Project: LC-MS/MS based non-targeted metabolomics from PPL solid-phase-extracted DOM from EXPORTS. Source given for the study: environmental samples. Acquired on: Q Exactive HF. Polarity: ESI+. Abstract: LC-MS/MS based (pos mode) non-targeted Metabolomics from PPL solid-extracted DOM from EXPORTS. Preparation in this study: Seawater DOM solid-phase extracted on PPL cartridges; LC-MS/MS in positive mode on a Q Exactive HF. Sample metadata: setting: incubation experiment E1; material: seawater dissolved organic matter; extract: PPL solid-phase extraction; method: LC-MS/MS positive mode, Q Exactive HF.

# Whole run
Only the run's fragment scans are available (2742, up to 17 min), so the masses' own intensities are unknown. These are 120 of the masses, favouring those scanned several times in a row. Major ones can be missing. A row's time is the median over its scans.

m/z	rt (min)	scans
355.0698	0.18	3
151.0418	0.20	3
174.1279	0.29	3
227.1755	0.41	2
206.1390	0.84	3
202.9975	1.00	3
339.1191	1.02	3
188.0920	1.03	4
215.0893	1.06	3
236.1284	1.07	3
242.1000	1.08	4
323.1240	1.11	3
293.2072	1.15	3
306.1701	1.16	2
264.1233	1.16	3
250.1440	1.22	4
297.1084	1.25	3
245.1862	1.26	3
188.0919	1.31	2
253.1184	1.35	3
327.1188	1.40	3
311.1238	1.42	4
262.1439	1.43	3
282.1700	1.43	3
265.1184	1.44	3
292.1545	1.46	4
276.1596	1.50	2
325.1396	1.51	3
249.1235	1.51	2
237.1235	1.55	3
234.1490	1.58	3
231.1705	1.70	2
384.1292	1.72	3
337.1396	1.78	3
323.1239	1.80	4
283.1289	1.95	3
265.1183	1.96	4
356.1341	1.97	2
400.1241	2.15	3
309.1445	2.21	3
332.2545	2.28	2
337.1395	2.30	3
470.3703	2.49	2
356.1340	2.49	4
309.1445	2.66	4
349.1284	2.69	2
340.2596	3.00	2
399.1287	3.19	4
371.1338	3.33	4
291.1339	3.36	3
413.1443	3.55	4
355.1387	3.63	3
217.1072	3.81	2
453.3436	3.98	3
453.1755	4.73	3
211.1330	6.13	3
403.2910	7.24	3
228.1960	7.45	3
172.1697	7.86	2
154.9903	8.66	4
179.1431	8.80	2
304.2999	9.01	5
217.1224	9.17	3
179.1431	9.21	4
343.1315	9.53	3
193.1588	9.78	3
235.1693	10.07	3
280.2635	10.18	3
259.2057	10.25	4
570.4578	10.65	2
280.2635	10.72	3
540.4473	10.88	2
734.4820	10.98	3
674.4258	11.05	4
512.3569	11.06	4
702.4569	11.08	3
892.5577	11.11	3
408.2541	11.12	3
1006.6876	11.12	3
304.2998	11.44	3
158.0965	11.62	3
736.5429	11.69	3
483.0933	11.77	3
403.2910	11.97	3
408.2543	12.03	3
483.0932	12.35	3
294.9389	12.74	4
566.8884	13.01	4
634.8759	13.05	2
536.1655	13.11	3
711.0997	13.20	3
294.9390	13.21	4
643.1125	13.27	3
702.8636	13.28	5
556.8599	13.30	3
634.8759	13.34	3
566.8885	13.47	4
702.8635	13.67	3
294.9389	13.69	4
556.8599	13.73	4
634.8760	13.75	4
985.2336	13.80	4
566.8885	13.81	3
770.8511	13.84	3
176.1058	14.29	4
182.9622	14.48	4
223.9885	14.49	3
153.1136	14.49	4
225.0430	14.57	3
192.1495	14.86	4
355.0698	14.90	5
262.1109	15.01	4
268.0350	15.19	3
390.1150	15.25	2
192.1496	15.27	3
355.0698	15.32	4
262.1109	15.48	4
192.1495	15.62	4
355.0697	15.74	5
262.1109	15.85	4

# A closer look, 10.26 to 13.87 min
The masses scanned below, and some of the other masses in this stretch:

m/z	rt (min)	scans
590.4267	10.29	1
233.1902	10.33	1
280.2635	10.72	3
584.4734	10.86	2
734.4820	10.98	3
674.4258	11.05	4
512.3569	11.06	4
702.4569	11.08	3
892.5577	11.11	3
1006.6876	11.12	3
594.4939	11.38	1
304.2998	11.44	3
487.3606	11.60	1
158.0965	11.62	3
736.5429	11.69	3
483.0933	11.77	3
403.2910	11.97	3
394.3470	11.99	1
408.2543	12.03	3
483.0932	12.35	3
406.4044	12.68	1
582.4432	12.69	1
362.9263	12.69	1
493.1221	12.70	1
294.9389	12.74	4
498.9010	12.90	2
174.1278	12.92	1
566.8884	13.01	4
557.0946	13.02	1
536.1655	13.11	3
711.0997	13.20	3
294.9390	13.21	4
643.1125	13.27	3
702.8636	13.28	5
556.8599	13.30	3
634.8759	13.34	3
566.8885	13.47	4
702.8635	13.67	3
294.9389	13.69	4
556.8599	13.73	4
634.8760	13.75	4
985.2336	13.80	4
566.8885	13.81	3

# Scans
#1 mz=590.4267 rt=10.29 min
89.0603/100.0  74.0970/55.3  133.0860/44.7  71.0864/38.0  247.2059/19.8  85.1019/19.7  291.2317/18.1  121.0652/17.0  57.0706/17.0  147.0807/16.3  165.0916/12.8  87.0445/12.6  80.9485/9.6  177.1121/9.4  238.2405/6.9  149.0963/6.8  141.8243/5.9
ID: Composition C31H60NO9+; not identified further.
Peak assignments: 57.0706 C4H9+; 71.0864 C5H11+; 85.1019 C6H13+; 87.0445 C4H7O2+; 121.0652 C8H9O+; 147.0807 C10H11O+; 149.0963 C10H13O+; 165.0916 C10H13O2+; 247.2059 C17H27O+

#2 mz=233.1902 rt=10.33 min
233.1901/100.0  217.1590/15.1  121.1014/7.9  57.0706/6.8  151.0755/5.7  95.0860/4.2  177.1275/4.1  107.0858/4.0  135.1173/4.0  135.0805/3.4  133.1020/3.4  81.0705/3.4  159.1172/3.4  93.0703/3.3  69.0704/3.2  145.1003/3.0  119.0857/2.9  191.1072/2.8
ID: Composition C16H25O+; not identified further.
Peak assignments: 57.0706 C4H9+; 69.0704 C5H9+; 81.0705 C6H9+; 93.0703 C7H9+; 95.0860 C7H11+; 107.0858 C8H11+; 119.0857 C9H11+; 121.1014 C9H13+; 133.1020 C10H13+; 135.0805 C9H11O+ (C7H14 lost); 135.1173 C10H15+ (C6H10O lost); 159.1172 C12H15+ (C4H10O lost); 177.1275 C12H17O+ (C4H8 lost); 217.1590 C15H21O+ (CH4 lost); 233.1901 precursor

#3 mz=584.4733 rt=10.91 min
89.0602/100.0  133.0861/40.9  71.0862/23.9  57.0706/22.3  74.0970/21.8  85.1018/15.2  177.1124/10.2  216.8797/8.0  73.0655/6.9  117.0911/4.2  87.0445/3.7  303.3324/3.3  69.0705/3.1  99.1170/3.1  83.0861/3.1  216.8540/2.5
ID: Composition C30H66NO9+; not identified further. Likely class: Organooxygen compounds.
Peak assignments: 57.0706 C4H9+; 71.0862 C5H11+; 73.0655 C4H9O+; 85.1018 C6H13+; 89.0602 C4H9O2+; 117.0911 C6H13O2+; 133.0861 C6H13O3+; 177.1124 C8H17O4+

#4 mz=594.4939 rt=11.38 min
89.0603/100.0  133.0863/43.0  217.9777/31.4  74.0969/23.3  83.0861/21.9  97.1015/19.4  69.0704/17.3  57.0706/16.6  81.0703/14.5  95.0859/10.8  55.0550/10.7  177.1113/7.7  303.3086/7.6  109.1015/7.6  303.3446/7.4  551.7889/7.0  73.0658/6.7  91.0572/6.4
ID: Composition C32H68NO8+; not identified further.
Peak assignments: 55.0550 C4H7+; 57.0706 C4H9+; 69.0704 C5H9+; 73.0658 C4H9O+; 81.0703 C6H9+; 83.0861 C6H11+; 95.0859 C7H11+; 97.1015 C7H13+; 109.1015 C8H13+

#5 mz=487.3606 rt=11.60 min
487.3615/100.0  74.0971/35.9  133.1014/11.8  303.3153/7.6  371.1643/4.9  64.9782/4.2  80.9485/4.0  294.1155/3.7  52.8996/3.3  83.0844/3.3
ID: By mass alone: 133.1014 C10H13+, 74.0971 C4H12N+.

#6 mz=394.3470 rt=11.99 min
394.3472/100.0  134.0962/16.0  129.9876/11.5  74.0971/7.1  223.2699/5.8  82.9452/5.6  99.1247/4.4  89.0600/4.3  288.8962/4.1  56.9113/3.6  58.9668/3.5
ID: [M+H]+ of C28H43N; a weak lead is DODPA, CC(C)(C)CC(C)(C)c1ccc(Nc2ccc(C(C)(C)CC(C)(C)C)cc2)cc1 or something close to it.

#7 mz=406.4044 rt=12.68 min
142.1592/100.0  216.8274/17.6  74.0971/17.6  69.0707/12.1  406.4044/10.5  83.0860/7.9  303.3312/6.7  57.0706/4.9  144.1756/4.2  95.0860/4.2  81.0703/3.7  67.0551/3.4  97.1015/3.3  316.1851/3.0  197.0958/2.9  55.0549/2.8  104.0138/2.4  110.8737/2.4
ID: Composition C27H52NO+; not identified further.
Peak assignments: 57.0706 C4H9+; 69.0707 C5H9+; 74.0971 C4H12N+; 83.0860 C6H11+; 95.0860 C7H11+; 142.1592 C9H20N+; 144.1756 C9H22N+; 406.4044 precursor
Candidates for C27H51NO [M+H]+, with the chance of each: N-nonyloctadeca-9,12-dienamide, CCCCCC=CCC=CCCCCCCCC(=O)NCCCCCCCCC (0.11); something else (0.89)

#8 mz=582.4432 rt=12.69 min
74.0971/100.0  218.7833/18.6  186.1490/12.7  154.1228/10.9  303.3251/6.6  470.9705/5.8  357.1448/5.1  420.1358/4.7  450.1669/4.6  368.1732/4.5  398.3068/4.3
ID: Ranked ion formulas (unconfirmed): C37H61NO2P+ 0.09. By mass alone: 154.1228 C9H16NO+, 74.0971 C4H12N+.

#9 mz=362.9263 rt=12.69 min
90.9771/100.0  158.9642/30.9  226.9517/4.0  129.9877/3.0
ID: Likely salt cluster ion.

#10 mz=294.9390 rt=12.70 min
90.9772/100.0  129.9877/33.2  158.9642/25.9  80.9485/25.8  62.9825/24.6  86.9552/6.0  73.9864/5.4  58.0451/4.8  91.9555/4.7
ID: Likely salt cluster ion.

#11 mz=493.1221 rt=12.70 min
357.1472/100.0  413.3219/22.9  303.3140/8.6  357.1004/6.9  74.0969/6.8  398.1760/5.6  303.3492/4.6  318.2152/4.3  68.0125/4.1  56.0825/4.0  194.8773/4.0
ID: Ranked ion formulas (unconfirmed): C23H22N2NaO9+ 0.08. By mass alone: 74.0969 C4H12N+.

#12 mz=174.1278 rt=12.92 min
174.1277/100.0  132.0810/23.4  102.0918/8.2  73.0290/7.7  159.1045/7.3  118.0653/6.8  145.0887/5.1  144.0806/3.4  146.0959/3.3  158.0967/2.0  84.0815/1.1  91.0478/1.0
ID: [M+H]+ of C12H15N, probably 2,2,4-Trimethyl-1,2-dihydroquinoline, CC1=CC(C)(C)Nc2ccccc21.
Peak assignments: 84.0815 C5H10N+ (C7H6 lost); 118.0653 C8H8N+ (C4H8 lost); 132.0810 C9H10N+ (C3H6 lost); 144.0806 C10H10N+ (C2H6 lost); 145.0887 C10H11N+•; 158.0967 C11H12N+ (CH4 lost); 159.1045 C11H13N+•; 174.1277 precursor
Candidates for C12H15N [M+H]+, with the chance of each: 2,2,4-Trimethyl-1,2-dihydroquinoline, CC1=CC(C)(C)Nc2ccccc21 (0.76); something else (0.24)

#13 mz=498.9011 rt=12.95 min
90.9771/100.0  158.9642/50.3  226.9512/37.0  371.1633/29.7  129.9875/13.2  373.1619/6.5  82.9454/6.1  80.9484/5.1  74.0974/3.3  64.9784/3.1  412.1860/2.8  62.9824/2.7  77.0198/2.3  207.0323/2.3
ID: Likely salt cluster ion.

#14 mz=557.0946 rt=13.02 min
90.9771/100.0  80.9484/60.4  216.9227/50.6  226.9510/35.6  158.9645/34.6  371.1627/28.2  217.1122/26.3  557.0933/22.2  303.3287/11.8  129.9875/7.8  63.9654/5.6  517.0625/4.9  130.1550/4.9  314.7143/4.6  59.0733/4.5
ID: Likely inorganic or metal-containing ion.

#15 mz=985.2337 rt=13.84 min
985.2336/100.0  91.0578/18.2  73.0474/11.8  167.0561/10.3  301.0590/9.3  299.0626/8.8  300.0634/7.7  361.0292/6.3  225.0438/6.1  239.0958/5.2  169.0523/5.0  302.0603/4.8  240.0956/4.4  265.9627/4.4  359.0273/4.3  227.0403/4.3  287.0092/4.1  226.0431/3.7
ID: Unknown.

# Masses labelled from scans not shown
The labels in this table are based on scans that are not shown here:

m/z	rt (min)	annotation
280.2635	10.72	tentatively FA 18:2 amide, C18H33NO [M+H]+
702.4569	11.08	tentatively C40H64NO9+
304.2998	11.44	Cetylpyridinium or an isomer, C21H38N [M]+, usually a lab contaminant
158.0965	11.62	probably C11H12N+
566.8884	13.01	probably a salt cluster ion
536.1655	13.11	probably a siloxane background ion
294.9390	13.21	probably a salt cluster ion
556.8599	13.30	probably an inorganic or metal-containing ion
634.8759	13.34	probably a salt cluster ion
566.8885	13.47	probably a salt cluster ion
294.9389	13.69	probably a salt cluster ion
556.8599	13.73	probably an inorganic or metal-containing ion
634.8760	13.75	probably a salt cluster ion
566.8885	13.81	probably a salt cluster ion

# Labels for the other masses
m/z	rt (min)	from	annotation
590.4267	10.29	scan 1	C31H60NO9+
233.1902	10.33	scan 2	C16H25O+
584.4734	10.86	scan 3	C30H66NO9+, in a PEG-type series, so probably a contaminant
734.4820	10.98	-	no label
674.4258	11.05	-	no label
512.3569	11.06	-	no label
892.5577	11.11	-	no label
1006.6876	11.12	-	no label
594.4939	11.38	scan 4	C32H68NO8+
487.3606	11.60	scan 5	no label
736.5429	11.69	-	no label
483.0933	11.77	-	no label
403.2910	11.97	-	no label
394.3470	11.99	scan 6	tentatively DODPA or an isomer, C28H43N [M+H]+, usually a lab contaminant
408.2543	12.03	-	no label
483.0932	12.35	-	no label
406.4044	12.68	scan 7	C27H52NO+
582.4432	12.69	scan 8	no label
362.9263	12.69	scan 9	probably a salt cluster ion
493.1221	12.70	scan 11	no label
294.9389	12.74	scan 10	probably a salt cluster ion
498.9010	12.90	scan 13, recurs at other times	probably a salt cluster ion (perhaps background, or a peak's tail)
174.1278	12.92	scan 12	likely 2,2,4-Trimethyl-1,2-dihydroquinoline, C12H15N [M+H]+, usually a lab contaminant
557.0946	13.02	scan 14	probably an inorganic or metal-containing ion
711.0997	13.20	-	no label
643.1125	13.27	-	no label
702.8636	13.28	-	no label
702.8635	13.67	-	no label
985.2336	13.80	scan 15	no label